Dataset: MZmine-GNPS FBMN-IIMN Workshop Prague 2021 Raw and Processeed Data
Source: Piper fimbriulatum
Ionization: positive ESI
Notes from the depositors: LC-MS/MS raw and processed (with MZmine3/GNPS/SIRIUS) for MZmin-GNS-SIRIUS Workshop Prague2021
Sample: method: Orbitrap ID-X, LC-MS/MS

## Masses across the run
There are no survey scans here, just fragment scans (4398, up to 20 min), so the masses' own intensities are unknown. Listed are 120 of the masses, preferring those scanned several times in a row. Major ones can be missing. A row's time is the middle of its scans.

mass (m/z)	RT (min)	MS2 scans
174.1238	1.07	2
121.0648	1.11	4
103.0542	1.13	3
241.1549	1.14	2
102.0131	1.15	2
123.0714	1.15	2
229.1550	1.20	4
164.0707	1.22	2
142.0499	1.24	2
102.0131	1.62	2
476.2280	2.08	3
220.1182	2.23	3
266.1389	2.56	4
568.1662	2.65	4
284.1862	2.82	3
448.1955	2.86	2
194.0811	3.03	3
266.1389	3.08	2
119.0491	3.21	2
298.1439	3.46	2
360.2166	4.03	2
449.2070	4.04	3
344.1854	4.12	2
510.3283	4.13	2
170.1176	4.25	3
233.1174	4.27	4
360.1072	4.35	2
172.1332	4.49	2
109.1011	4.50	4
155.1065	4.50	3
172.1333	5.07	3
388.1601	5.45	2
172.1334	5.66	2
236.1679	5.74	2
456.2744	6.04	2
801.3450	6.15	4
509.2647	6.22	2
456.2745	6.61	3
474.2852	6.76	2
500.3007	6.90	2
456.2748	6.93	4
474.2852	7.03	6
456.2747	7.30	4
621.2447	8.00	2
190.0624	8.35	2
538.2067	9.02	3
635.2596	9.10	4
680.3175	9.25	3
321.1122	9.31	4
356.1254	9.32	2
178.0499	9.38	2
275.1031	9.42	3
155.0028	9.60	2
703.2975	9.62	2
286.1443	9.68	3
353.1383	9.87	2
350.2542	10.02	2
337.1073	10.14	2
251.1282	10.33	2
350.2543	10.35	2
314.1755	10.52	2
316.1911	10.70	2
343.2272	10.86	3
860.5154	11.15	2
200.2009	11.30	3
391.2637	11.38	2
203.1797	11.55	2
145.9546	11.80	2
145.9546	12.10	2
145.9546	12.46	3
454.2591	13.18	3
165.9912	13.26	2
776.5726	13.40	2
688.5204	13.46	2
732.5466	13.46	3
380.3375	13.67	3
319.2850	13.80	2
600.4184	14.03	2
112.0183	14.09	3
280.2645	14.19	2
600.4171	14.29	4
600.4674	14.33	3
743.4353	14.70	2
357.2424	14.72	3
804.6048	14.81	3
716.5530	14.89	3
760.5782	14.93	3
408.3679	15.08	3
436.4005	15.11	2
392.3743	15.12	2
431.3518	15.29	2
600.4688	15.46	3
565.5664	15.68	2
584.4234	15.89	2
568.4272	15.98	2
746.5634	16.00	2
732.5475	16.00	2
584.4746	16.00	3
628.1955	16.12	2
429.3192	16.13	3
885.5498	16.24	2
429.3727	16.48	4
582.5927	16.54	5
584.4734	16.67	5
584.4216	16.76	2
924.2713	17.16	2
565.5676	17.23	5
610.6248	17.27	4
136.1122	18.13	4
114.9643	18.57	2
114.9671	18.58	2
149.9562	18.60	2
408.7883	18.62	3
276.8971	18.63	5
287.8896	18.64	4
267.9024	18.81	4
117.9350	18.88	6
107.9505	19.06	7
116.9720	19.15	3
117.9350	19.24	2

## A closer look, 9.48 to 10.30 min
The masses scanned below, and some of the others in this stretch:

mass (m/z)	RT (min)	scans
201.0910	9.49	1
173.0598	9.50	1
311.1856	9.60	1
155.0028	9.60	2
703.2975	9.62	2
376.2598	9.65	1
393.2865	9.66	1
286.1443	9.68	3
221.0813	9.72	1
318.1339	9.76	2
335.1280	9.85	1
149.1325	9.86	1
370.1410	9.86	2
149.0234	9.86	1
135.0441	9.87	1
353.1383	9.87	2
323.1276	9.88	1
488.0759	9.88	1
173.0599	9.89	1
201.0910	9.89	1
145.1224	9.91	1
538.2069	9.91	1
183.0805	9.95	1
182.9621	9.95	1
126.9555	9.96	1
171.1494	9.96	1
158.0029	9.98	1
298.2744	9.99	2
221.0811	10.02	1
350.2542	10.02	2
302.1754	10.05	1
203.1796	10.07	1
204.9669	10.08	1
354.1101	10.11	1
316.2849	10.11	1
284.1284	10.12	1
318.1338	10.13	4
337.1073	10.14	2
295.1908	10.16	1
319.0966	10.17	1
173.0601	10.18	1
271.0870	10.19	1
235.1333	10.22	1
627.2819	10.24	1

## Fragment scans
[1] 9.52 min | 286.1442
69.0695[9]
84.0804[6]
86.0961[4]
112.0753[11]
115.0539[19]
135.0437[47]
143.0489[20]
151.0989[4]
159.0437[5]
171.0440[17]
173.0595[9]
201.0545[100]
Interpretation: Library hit: Piperine; C17H19NO3; [M+H]+; O=C(C=CC=Cc1ccc2c(c1)OCO2)N1CCCCC1. (Alkaloids and derivatives).
Peaks: 69.0695 C5H9+; 84.0804 C5H10N+ tetrahydropyridinium (piperidine type); 86.0961 C5H12N+ from *N1CCCCC1; 112.0753 C6H10NO+ from *C(=O)N1CCCCC1; 115.0539 C9H7+; 135.0437 C8H7O2+; 143.0489 C10H7O+; 159.0437 C10H7O2+; 171.0440 C11H7O2+; 173.0595 C11H9O2+ from *C=CC=Cc1ccc2c(c1)OCO2; 201.0545 C12H9O3+ from *C(=O)C=CC=Cc1ccc2c(c1)OCO2

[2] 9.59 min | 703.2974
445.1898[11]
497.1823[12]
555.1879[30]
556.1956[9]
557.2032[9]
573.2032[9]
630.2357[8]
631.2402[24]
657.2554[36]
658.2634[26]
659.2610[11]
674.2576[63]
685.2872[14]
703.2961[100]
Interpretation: Formula only (level 4): C35H39FN8O7, [M+H]+.
Peaks: 630.2357 C33H33FN5O7+ (loss of C2H7N3); 631.2402 C31H32FN8O6+ (loss of C4H8O); 657.2554 C33H34FN8O6+ (loss of C2H6O); 674.2576 C33H35FN8O7+•; 685.2872 C35H38FN8O6+ (loss of H2O); 703.2961 precursor

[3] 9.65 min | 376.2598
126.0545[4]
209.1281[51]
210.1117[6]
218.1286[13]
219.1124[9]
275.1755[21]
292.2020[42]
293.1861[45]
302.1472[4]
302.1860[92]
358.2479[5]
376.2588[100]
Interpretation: The ion is C21H34N3O3+. (p = 0.94). Class: Benzene and substituted derivatives.
Peaks: 126.0545 C6H8NO2+; 209.1281 C11H17N2O2+; 210.1117 C11H16NO3+; 218.1286 C12H16N3O+; 219.1124 C12H15N2O2+; 275.1755 C16H23N2O2+; 292.2020 C16H26N3O2+ (loss of C5H8O); 293.1861 C16H25N2O3+ (loss of C5H9N); 302.1860 C17H24N3O2+ (loss of C4H10O); 358.2479 C21H32N3O2+ (loss of H2O); 376.2588 precursor

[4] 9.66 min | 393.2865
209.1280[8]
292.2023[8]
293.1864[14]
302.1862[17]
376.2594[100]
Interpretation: [M+NH4]+ of C21H33N3O3; best candidate, uncertain: CC(C)(C)C(=O)Nc1cc(NC(=O)C(C)(C)C)cc(NC(=O)C(C)(C)C)c1. (p = 0.65). Class: Benzene and substituted derivatives.
Structure candidates for C21H33N3O3 [M+NH4]+, most likely first: CC(C)(C)C(=O)Nc1cc(NC(=O)C(C)(C)C)cc(NC(=O)C(C)(C)C)c1 65%; N-[3,5-bis(2-methylbutanoylamino)phenyl]-2-methylbutanamide, CCC(C)C(=O)Nc1cc(NC(=O)C(C)CC)cc(NC(=O)C(C)CC)c1 5%; something else 30%
Peaks: 209.1280 C11H17N2O2+; 302.1862 C19H26O3+•; 376.2594 C21H34N3O3+ (loss of NH3)

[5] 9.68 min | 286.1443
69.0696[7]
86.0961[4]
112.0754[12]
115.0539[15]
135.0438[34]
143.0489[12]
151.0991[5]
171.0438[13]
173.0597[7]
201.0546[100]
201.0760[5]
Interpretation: Level 2: Piperine | C17H19NO3 | [M+H]+ | C1CCCN(C(=O)C=CC=Cc2ccc3c(c2)OCO3)C1. Belongs to Alkaloids and derivatives.
Peaks: 69.0696 C5H9+; 86.0961 C5H12N+ from *N1CCCCC1; 112.0754 C6H10NO+ from *C(=O)N1CCCCC1; 115.0539 C9H7+; 135.0438 C8H7O2+; 143.0489 C10H7O+; 171.0438 C11H7O2+; 173.0597 C11H9O2+ from *C=CC=Cc1ccc2c(c1)OCO2; 201.0546 C12H9O3+ from *C(=O)C=CC=Cc1ccc2c(c1)OCO2

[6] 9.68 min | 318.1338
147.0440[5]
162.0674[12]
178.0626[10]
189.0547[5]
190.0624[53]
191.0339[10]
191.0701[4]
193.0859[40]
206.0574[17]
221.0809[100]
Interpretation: Neutral formula C17H19NO5 ([M+H]+); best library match Piperlongumine, SMILES COc1cc(C=CC(=O)N2CCC=CC2=O)cc(OC)c1OC. Belongs to Phenylpropanoids and polyketides > Cinnamic acids and derivatives.
Peaks: 147.0440 C9H7O2+ coumaroyl acylium; 162.0674 C10H10O2+•; 178.0626 C10H10O3+•; 189.0547 C11H9O3+; 190.0624 C11H10O3+•; 191.0339 C10H7O4+; 191.0701 C11H11O3+; 193.0859 C11H13O3+ from *C=Cc1cc(OC)c(OC)c(OC)c1; 206.0574 C11H10O4+•; 221.0809 C12H13O4+ from *C(=O)C=Cc1cc(OC)c(OC)c(OC)c1

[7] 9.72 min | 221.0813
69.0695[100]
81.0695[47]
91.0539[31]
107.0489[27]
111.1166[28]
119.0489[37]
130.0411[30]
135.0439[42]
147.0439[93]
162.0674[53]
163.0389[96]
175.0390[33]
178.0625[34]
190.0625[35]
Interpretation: The ion is C12H13O4+. (p = 1.00). Class: Cinnamic acids and derivatives. Possibly formed in the source.
Peaks: 69.0695 C5H9+; 81.0695 C6H9+; 91.0539 C7H7+; 107.0489 C7H7O+; 119.0489 C8H7O+; 130.0411 C9H6O+•; 135.0439 C8H7O2+ (loss of C4H6O2); 147.0439 C9H7O2+ (loss of C3H6O2); 162.0674 C10H10O2+•; 163.0389 C9H7O3+ (loss of C3H6O); 175.0390 C10H7O3+ (loss of C2H6O); 178.0625 C10H10O3+•; 190.0625 C11H10O3+•

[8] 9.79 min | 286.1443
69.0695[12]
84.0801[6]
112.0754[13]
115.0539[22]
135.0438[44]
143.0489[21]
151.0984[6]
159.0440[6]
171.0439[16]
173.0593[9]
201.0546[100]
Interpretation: C17H19NO3, seen as [M+H]+. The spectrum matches Piperine, O1COc2cc(C=CC=CC(=O)N3CCCCC3)ccc21 (MSI level 2). (Alkaloids and derivatives).
Peaks: 69.0695 C5H9+; 84.0801 C5H10N+ tetrahydropyridinium (piperidine type); 112.0754 C6H10NO+ from *C(=O)N1CCCCC1; 115.0539 C9H7+; 135.0438 C8H7O2+; 143.0489 C10H7O+; 159.0440 C10H7O2+; 171.0439 C11H7O2+; 173.0593 C11H9O2+ from *C=CC=Cc1ccc2c(c1)OCO2; 201.0546 C12H9O3+ from *C(=O)C=CC=Cc1ccc2c(c1)OCO2

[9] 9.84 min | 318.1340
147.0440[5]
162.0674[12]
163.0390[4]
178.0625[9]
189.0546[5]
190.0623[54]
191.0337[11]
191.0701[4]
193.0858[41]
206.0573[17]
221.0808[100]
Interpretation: Piperlongumine, C17H19NO5, [M+H]+, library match (level 2). SMILES C(=Cc1cc(OC)c(OC)c(OC)c1)C(=O)N1CCC=CC1=O. Compound class: Cinnamic acids and derivatives.
Peaks: 147.0440 C9H7O2+ coumaroyl acylium; 162.0674 C10H10O2+•; 163.0390 C9H7O3+ caffeoyl acylium; 189.0546 C11H9O3+; 190.0623 C11H10O3+•; 191.0337 C10H7O4+; 191.0701 C11H11O3+; 193.0858 C11H13O3+ from *C=Cc1cc(OC)c(OC)c(OC)c1; 206.0573 C11H10O4+•; 221.0808 C12H13O4+ from *C(=O)C=Cc1cc(OC)c(OC)c(OC)c1

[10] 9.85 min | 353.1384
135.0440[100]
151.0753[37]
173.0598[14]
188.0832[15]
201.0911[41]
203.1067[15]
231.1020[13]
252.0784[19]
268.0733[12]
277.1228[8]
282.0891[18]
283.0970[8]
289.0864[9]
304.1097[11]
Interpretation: The ion is C21H21O5+. (p = 1.00).
Peaks: 135.0440 C8H7O2+; 151.0753 C9H11O2+; 173.0598 C11H9O2+; 188.0832 C12H12O2+•; 201.0911 C13H13O2+; 203.1067 C13H15O2+; 268.0733 C16H12O4+•; 304.1097 C20H16O3+•

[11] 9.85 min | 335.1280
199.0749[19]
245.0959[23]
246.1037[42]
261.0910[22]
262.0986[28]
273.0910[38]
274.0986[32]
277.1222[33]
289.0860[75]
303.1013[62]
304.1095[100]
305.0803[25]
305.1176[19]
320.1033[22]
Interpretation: The ion is C21H19O4+. (p = 1.00).
Peaks: 199.0749 C13H11O2+; 245.0959 C18H13O+ (loss of C3H6O3); 246.1037 C18H14O+•; 261.0910 C18H13O2+ (loss of C3H6O2); 262.0986 C18H14O2+•; 273.0910 C19H13O2+ (loss of C2H6O2); 274.0986 C19H14O2+•; 277.1222 C19H17O2+ (loss of C2H2O2); 289.0860 C19H13O3+ (loss of C2H6O); 303.1013 C20H15O3+ (loss of CH4O); 304.1095 C20H16O3+•; 305.0803 C19H13O4+ (loss of C2H6); 320.1033 C20H16O4+•

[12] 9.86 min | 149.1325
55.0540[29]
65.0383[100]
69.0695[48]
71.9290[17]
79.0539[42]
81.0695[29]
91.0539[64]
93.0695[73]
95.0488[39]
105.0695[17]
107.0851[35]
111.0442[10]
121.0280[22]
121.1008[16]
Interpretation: The ion is C11H17+. (p = 1.00).
Peaks: 55.0540 C4H7+ (loss of C7H10); 65.0383 C5H5+ (loss of C6H12); 69.0695 C5H9+ (loss of C6H8); 79.0539 C6H7+ (loss of C5H10); 81.0695 C6H9+ (loss of C5H8); 91.0539 C7H7+ (loss of C4H10); 93.0695 C7H9+ (loss of C4H8); 105.0695 C8H9+ (loss of C3H8); 107.0851 C8H11+ (loss of C3H6); 121.1008 C9H13+ (loss of C2H4)

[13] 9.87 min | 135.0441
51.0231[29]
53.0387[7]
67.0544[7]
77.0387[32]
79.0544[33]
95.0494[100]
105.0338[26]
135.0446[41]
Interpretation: The ion is C8H7O2+. (p = 1.00).
Peaks: 51.0231 C4H3+ (loss of C4H4O2); 53.0387 C4H5+ (loss of C4H2O2); 77.0387 C6H5+ (loss of C2H2O2); 79.0544 C6H7+ (loss of C2O2); 105.0338 C7H5O+ (loss of CH2O); 135.0446 precursor

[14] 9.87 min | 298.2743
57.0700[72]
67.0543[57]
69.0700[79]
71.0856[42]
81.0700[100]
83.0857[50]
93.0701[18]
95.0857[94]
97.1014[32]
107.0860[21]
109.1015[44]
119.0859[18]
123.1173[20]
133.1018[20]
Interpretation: The ion is C18H36NO2+. (p = 1.00).
Peaks: 57.0700 C4H9+; 67.0543 C5H7+; 69.0700 C5H9+; 71.0856 C5H11+; 81.0700 C6H9+; 83.0857 C6H11+; 93.0701 C7H9+; 95.0857 C7H11+; 97.1014 C7H13+; 107.0860 C8H11+; 109.1015 C8H13+; 119.0859 C9H11+; 123.1173 C9H15+

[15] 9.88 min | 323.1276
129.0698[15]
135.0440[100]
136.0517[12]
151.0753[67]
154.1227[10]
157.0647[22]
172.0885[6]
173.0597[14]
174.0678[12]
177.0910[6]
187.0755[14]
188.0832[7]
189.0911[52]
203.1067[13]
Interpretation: Ion formula probably C20H19O4+. Possibly formed in the source. (p = 0.53).
Peaks: 129.0698 C10H9+; 135.0440 C8H7O2+; 136.0517 C8H8O2+•; 151.0753 C9H11O2+; 157.0647 C11H9O+; 173.0597 C11H9O2+; 174.0678 C11H10O2+•; 177.0910 C11H13O2+; 187.0755 C12H11O2+; 189.0911 C12H13O2+; 203.1067 C13H15O2+

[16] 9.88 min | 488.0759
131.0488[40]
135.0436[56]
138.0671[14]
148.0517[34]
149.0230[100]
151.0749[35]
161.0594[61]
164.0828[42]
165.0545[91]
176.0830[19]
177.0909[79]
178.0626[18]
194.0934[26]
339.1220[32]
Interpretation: Unknown.

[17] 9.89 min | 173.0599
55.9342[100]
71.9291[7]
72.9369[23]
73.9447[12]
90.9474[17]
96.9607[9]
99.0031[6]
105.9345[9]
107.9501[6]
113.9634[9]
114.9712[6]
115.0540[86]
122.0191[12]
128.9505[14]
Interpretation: Ion formula probably C11H9O2+. Possibly formed in the source. Some main peaks are unassigned, so the spectrum may be mixed.

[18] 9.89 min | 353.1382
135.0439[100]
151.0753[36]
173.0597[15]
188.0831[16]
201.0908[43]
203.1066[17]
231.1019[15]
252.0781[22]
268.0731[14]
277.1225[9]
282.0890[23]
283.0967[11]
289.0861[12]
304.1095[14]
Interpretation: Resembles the [M+H-H2O]+ spectrum of eudesmin (COc1ccc(C2OCC3C(c4ccc(OC)c(OC)c4)OCC23)cc1OC, m/z 369.1697); the precursor differs by -CH4. (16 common, 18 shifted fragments) Ion formula C21H21O5+. Treat the relationship as a lead only.
Peaks: 135.0439 C8H7O2+; 151.0753 C9H11O2+; 173.0597 C11H9O2+; 188.0831 C12H12O2+•; 201.0908 C13H13O2+; 203.1066 C13H15O2+; 252.0781 C16H12O3+•; 268.0731 C16H12O4+•; 277.1225 C19H17O2+ (loss of C2H4O3); 282.0890 C17H14O4+•; 283.0967 C17H15O4+ (loss of C4H6O); 289.0861 C19H13O3+; 304.1095 C20H16O3+•

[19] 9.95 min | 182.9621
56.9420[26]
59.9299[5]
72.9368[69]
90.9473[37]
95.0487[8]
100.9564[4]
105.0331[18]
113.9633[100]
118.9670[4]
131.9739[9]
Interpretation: Likely inorganic or metal-containing ion. (p = 0.80)

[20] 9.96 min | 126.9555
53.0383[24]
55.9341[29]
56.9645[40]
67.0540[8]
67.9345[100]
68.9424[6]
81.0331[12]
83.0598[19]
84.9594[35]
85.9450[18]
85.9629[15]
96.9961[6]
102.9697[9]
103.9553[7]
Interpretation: Likely inorganic or metal-containing ion. (p = 0.80)

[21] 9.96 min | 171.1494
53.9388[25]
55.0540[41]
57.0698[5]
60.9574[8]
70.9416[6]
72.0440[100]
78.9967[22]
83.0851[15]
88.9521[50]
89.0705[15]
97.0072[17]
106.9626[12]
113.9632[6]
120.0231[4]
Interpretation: Ion C9H19N2O+, likely [M+H]+ of C9H18N2O; structure open. (p = 0.85).
Structure candidates for C9H18N2O [M+H]+, most likely first: 3-Cyclohexyl-1,1-dimethylurea, CN(C)C(=O)NC1CCCCC1 44%; something else 56%
Peaks: 55.0540 C4H7+; 57.0698 C4H9+; 72.0440 C3H6NO+ (loss of C6H13N); 83.0851 C6H11+ (loss of C3H8N2O); 89.0705 C3H9N2O+ (loss of C6H10)

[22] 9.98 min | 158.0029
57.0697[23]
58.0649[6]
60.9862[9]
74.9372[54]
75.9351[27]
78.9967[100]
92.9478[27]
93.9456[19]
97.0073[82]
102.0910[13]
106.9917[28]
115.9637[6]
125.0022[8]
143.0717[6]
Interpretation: No annotation.

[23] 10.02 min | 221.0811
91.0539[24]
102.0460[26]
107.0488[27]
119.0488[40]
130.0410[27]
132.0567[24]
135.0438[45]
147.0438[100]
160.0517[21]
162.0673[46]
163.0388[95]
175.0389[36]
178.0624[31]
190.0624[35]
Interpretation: The ion is C12H13O4+. (p = 1.00). Class: Cinnamic acids and derivatives. Possibly formed in the source.
Peaks: 91.0539 C7H7+; 102.0460 C8H6+•; 107.0488 C7H7O+; 119.0488 C8H7O+; 130.0410 C9H6O+•; 132.0567 C9H8O+•; 135.0438 C8H7O2+ (loss of C4H6O2); 147.0438 C9H7O2+ (loss of C3H6O2); 160.0517 C10H8O2+•; 162.0673 C10H10O2+•; 163.0388 C9H7O3+ (loss of C3H6O); 175.0389 C10H7O3+ (loss of C2H6O); 178.0624 C10H10O3+•; 190.0624 C11H10O3+•

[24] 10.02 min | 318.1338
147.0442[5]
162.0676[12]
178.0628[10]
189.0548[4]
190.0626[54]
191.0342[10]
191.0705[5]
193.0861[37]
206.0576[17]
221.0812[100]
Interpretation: Piperlongumine, C17H19NO5, [M+H]+, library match (level 2). SMILES COc1cc(C=CC(=O)N2CCC=CC2=O)cc(OC)c1OC. (Phenylpropanoids and polyketides / Cinnamic acids and derivatives).
Peaks: 147.0442 C9H7O2+ coumaroyl acylium; 162.0676 C10H10O2+•; 178.0628 C10H10O3+•; 189.0548 C11H9O3+; 190.0626 C11H10O3+•; 191.0342 C10H7O4+; 191.0705 C11H11O3+; 193.0861 C11H13O3+ from *C=Cc1cc(OC)c(OC)c(OC)c1; 206.0576 C11H10O4+•

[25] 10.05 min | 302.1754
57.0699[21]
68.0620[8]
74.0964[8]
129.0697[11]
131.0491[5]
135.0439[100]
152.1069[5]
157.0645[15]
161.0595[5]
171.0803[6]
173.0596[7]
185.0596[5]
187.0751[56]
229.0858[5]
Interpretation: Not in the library, but it fragments like 4,5-Dihydropiperlonguminine (CC(C)CNC(=O)C=CCCc1ccc2c(c1)OCO2) offset by +26.0157 = +C2H2. (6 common, 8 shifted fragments) Ion C18H24NO3+, neutral C18H23NO3. Treat the relationship as a lead only.
Peaks: 57.0699 C4H9+; 74.0964 C4H12N+; 129.0697 C10H9+; 131.0491 C9H7O+; 135.0439 C8H7O2+; 152.1069 C9H14NO+; 157.0645 C11H9O+; 161.0595 C10H9O2+; 171.0803 C12H11O+; 187.0751 C12H11O2+; 229.0858 C14H13O3+ (loss of C4H11N)

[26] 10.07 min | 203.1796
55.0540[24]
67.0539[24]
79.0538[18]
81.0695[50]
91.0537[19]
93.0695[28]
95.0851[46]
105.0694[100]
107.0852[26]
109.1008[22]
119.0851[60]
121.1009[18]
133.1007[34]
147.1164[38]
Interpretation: The ion is C15H23+. (p = 1.00).
Peaks: 55.0540 C4H7+; 67.0539 C5H7+; 79.0538 C6H7+; 81.0695 C6H9+; 91.0537 C7H7+; 93.0695 C7H9+; 95.0851 C7H11+; 105.0694 C8H9+ (loss of C7H14); 107.0852 C8H11+ (loss of C7H12); 109.1008 C8H13+ (loss of C7H10); 119.0851 C9H11+ (loss of C6H12); 121.1009 C9H13+ (loss of C6H10); 133.1007 C10H13+ (loss of C5H10); 147.1164 C11H15+ (loss of C4H8)

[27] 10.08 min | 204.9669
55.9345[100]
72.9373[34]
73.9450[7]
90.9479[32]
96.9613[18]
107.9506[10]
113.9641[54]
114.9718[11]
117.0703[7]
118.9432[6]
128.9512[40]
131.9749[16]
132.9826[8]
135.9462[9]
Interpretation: Likely inorganic or metal-containing ion. (p = 0.80)

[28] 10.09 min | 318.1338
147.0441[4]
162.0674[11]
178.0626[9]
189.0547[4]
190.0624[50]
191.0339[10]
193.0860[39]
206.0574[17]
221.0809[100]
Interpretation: [M+H]+ of Piperlongumine (C17H19NO5); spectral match. COc1cc(C=CC(=O)N2CCC=CC2=O)cc(OC)c1OC. (Phenylpropanoids and polyketides / Cinnamic acids and derivatives).
Peaks: 147.0441 C9H7O2+ coumaroyl acylium; 162.0674 C10H10O2+•; 189.0547 C11H9O3+; 190.0624 C11H10O3+•; 191.0339 C10H7O4+; 193.0860 C11H13O3+ from *C=Cc1cc(OC)c(OC)c(OC)c1; 206.0574 C11H10O4+•; 221.0809 C12H13O4+ from *C(=O)C=Cc1cc(OC)c(OC)c(OC)c1

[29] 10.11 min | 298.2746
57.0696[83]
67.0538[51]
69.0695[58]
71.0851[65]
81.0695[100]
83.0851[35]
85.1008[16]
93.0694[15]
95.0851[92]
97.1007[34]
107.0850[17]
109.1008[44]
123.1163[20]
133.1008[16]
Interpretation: The ion is C18H36NO2+. (p = 1.00).
Peaks: 57.0696 C4H9+; 67.0538 C5H7+; 69.0695 C5H9+; 71.0851 C5H11+; 81.0695 C6H9+; 83.0851 C6H11+; 85.1008 C6H13+; 93.0694 C7H9+; 95.0851 C7H11+; 97.1007 C7H13+; 107.0850 C8H11+; 109.1008 C8H13+; 123.1163 C9H15+; 133.1008 C10H13+

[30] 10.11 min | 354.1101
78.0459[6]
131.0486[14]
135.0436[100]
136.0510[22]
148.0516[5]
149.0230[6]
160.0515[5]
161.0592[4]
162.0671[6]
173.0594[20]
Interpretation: Tentative formulas, best first: C16H21NO6P+, score 0.09.

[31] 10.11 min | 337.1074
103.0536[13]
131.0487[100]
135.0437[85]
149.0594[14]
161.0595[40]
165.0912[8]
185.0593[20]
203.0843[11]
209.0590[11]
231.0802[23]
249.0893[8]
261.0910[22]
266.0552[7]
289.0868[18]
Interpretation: The ion is C20H17O5+. (p = 1.00). Class: Furanoid lignans.
Peaks: 103.0536 C8H7+; 131.0487 C9H7O+; 135.0437 C8H7O2+; 149.0594 C9H9O2+; 161.0595 C10H9O2+; 185.0593 C12H9O2+; 203.0843 C16H11+; 209.0590 C14H9O2+; 231.0802 C17H11O+; 249.0893 C17H13O2+ (loss of C3H4O3); 261.0910 C18H13O2+ (loss of C2H4O3)

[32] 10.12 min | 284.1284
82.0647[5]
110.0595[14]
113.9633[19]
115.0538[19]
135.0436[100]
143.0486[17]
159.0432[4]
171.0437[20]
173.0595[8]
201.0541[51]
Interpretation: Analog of Piperine (O=C(C=CC=Cc1ccc2c(c1)OCO2)N1CCCCC1); mass difference -2.0157, -H2. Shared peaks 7, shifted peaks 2. Ion C17H18NO3+, neutral C17H17NO3. Suggests two fewer hydrogens (one more ring or double bond). The scaffold is a hypothesis.
Peaks: 82.0647 C5H8N+; 110.0595 C6H8NO+; 115.0538 C9H7+; 135.0436 C8H7O2+; 143.0486 C10H7O+; 159.0432 C10H7O2+; 171.0437 C11H7O2+; 173.0595 C11H9O2+; 201.0541 C12H9O3+ (loss of C5H9N)

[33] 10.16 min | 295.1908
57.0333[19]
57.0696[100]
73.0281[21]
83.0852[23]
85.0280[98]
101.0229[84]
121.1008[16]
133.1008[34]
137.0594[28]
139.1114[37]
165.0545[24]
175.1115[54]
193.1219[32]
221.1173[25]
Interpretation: The ion is C17H27O4+. (p = 1.00).
Peaks: 57.0333 C3H5O+; 57.0696 C4H9+; 73.0281 C3H5O2+; 83.0852 C6H11+; 85.0280 C4H5O2+; 101.0229 C4H5O3+; 121.1008 C9H13+; 133.1008 C10H13+; 137.0594 C8H9O2+; 139.1114 C9H15O+; 165.0545 C9H9O3+; 175.1115 C12H15O+; 193.1219 C12H17O2+; 221.1173 C13H17O3+ (loss of C4H10O)

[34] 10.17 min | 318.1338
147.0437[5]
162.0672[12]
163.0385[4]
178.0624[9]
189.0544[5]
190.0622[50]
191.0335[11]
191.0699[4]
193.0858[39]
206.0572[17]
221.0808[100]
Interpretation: [M+H]+ of Piperlongumine (C17H19NO5); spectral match. c1(C=CC(=O)N2CCC=CC2=O)cc(OC)c(OC)c(OC)c1. Class: Phenylpropanoids and polyketides > Cinnamic acids and derivatives.
Peaks: 147.0437 C9H7O2+ coumaroyl acylium; 162.0672 C10H10O2+•; 163.0385 C9H7O3+ caffeoyl acylium; 189.0544 C11H9O3+; 190.0622 C11H10O3+•; 191.0335 C10H7O4+; 191.0699 C11H11O3+; 193.0858 C11H13O3+ from *C=Cc1cc(OC)c(OC)c(OC)c1; 206.0572 C11H10O4+•; 221.0808 C12H13O4+ from *C(=O)C=Cc1cc(OC)c(OC)c(OC)c1

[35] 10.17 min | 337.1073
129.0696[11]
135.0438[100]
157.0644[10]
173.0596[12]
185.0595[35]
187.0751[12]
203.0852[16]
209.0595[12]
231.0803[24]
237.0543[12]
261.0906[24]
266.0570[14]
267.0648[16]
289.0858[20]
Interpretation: C20H18O6, seen as [M+H-H2O]+. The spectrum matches Sesamin, c1(C2OCC3C(c4ccc5c(c4)OCO5)OCC23)ccc2c(c1)OCO2 (MSI level 2). Compound class: Lignans, neolignans and related compounds > Furanoid lignans.
Peaks: 129.0696 C10H9+; 135.0438 C8H7O2+; 157.0644 C11H9O+; 173.0596 C11H9O2+; 185.0595 C12H9O2+; 187.0751 C12H11O2+; 203.0852 C16H11+; 209.0595 C14H9O2+; 231.0803 C17H11O+; 237.0543 C15H9O3+; 261.0906 C18H13O2+ (loss of C2H4O3); 266.0570 C16H10O4+•; 267.0648 C16H11O4+ (loss of C4H6O); 289.0858 C19H13O3+ (loss of CH4O2)

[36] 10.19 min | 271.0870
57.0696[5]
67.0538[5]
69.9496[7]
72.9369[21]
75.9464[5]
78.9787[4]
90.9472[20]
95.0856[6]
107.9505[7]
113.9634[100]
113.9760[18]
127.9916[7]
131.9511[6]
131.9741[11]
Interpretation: Probably not a sample metabolite as such: iron adduct ion, FeC11H21NO3+. (p = 0.73)

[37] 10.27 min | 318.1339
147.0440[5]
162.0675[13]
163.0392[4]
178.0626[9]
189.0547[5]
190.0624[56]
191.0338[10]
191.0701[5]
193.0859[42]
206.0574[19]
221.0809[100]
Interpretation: C17H19NO5, seen as [M+H]+. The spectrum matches Piperlongumine, COc1cc(C=CC(=O)N2CCC=CC2=O)cc(OC)c1OC (MSI level 2). Compound class: Phenylpropanoids and polyketides / Cinnamic acids and derivatives.
Peaks: 147.0440 C9H7O2+ coumaroyl acylium; 162.0675 C10H10O2+•; 163.0392 C9H7O3+ caffeoyl acylium; 189.0547 C11H9O3+; 190.0624 C11H10O3+•; 191.0338 C10H7O4+; 191.0701 C11H11O3+; 193.0859 C11H13O3+ from *C=Cc1cc(OC)c(OC)c(OC)c1; 206.0574 C11H10O4+•; 221.0809 C12H13O4+ from *C(=O)C=Cc1cc(OC)c(OC)c(OC)c1

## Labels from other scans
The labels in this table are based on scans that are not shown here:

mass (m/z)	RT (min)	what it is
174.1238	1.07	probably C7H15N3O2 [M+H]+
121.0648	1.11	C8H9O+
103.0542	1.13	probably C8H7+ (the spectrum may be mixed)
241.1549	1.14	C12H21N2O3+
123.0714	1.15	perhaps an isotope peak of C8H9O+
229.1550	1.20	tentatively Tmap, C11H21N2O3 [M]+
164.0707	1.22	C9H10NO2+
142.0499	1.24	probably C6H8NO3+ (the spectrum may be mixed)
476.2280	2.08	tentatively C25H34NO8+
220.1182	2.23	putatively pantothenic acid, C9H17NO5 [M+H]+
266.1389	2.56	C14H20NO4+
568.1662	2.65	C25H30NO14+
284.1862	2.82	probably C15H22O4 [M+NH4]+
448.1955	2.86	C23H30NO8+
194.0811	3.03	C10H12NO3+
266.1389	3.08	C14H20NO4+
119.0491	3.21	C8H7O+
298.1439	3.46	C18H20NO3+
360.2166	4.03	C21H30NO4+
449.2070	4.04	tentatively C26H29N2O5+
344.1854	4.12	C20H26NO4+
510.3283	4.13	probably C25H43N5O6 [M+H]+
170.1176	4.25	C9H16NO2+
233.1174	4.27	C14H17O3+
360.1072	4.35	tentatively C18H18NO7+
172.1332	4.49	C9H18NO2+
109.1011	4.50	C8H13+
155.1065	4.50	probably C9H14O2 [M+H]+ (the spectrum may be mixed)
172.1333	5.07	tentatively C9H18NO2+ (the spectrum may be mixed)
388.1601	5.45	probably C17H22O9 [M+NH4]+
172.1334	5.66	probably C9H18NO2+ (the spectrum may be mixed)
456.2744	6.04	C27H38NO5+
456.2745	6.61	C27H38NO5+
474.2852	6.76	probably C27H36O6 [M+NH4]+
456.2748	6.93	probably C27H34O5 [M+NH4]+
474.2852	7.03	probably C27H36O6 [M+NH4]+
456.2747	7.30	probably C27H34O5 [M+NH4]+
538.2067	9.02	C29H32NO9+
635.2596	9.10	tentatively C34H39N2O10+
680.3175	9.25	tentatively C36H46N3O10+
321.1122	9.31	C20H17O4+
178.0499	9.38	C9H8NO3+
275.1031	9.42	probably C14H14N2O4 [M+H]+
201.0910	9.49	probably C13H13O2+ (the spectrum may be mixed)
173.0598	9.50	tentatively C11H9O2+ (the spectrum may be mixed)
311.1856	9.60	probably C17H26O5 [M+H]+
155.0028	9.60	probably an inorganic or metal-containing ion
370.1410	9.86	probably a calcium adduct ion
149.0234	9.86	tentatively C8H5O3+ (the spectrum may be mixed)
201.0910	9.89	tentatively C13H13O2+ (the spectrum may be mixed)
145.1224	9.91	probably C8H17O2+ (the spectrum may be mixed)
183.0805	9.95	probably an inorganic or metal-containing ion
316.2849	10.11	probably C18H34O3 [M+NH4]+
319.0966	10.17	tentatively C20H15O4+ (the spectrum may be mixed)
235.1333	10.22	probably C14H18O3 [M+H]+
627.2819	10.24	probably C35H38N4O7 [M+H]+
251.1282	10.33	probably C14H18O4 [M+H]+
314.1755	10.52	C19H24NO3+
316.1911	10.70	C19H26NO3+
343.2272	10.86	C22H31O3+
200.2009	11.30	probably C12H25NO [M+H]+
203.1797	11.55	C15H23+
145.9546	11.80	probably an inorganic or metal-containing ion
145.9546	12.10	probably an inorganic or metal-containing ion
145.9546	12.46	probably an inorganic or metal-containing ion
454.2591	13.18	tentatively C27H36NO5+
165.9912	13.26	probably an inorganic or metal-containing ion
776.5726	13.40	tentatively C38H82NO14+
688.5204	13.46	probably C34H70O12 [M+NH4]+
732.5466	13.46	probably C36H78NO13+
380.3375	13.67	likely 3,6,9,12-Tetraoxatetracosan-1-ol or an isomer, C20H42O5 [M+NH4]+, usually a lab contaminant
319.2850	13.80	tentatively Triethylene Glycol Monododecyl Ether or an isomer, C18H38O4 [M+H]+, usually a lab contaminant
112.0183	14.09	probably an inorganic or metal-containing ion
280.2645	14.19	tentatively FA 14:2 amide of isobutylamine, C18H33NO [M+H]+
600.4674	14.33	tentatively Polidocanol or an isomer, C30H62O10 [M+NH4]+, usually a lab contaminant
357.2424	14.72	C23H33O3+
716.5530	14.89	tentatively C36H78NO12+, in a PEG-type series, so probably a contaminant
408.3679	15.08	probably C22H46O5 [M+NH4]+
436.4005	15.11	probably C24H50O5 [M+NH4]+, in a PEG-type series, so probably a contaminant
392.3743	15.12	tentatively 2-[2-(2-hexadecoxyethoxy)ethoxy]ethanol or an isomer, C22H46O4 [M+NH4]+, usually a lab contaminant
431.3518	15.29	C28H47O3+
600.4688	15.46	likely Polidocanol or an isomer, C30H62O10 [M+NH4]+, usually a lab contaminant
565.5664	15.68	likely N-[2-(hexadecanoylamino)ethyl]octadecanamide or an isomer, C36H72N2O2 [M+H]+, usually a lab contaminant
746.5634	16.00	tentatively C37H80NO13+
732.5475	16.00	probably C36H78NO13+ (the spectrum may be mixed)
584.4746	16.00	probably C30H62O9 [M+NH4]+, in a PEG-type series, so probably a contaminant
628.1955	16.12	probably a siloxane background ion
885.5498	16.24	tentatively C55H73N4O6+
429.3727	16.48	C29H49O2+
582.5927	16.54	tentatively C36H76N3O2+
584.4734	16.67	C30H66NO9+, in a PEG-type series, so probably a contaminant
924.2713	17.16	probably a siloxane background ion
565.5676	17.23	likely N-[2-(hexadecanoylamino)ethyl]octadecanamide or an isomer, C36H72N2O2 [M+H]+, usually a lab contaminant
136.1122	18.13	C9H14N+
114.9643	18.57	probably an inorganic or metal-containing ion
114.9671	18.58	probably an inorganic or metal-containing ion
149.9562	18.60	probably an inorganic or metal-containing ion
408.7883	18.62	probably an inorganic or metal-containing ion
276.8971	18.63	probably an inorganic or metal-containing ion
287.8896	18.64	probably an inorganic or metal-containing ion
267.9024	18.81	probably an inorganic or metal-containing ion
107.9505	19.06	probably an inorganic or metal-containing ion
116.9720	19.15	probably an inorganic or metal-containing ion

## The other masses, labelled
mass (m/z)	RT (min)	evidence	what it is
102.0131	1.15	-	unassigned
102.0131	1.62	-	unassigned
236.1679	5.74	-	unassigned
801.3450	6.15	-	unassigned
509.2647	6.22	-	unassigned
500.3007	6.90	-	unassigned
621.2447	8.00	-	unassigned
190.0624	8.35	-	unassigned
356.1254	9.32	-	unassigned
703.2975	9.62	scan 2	probably C35H39FN8O7 [M+H]+
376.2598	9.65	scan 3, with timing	probably [M+H]+ of the molecule that gives 393.2865 (C21H33N3O3), usually a lab contaminant
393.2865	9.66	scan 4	tentatively CC(C)(C)C(=O)Nc1cc(NC(=O)C(C)(C)C)cc(NC(=O)C(C)(C)C)c1, C21H33N3O3 [M+NH4]+, usually a lab contaminant
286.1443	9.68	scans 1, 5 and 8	putatively Piperine, C17H19NO3 [M+H]+
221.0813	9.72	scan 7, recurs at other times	C12H13O4+ (perhaps background, or a peak's tail)
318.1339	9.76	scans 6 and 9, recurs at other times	putatively Piperlongumine, C17H19NO5 [M+H]+ (perhaps background, or a peak's tail)
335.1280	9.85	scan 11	C21H19O4+
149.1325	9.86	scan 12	C11H17+
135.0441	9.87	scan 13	C8H7O2+
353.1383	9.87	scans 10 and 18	C21H21O5+
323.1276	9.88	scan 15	tentatively C20H19O4+
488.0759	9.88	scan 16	unassigned
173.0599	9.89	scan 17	tentatively C11H9O2+ (the spectrum may be mixed)
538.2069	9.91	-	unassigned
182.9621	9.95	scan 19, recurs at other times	probably an inorganic or metal-containing ion (perhaps background, or a peak's tail)
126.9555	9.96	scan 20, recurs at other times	probably an inorganic or metal-containing ion (perhaps background, or a peak's tail)
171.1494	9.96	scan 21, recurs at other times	probably C9H18N2O [M+H]+ (perhaps background, or a peak's tail)
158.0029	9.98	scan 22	unassigned
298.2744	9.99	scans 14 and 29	C18H36NO2+
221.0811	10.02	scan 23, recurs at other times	C12H13O4+ (perhaps background, or a peak's tail)
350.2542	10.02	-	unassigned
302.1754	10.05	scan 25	C18H24NO3+
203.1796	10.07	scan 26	C15H23+
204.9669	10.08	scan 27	probably an inorganic or metal-containing ion
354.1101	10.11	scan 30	unassigned
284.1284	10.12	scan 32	C17H18NO3+
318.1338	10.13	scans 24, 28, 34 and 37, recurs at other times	putatively Piperlongumine, C17H19NO5 [M+H]+ (perhaps background, or a peak's tail)
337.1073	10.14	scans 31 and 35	putatively Sesamin, C20H18O6 [M+H-H2O]+
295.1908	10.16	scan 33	C17H27O4+
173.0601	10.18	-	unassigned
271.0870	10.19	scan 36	probably an iron adduct ion
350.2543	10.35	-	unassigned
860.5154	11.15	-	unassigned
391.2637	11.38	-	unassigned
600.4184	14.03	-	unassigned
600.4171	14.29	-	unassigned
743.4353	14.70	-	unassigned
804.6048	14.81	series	probably a PEG-type polymer or detergent, in a series with steps of C2H4O
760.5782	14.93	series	probably a PEG-type polymer or detergent, in a series with steps of C2H4O
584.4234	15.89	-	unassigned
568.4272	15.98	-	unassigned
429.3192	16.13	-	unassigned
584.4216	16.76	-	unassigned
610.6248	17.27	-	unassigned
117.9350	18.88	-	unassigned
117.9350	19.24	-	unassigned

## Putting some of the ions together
- At 9.66 min, 2 masses probably come from one molecule, tentatively CC(C)(C)C(=O)Nc1cc(NC(=O)C(C)(C)C)cc(NC(=O)C(C)(C)C)c1 (C21H33N3O3), usually a lab contaminant: 393.2865 [M+NH4]+ and 376.2598 [M+H]+.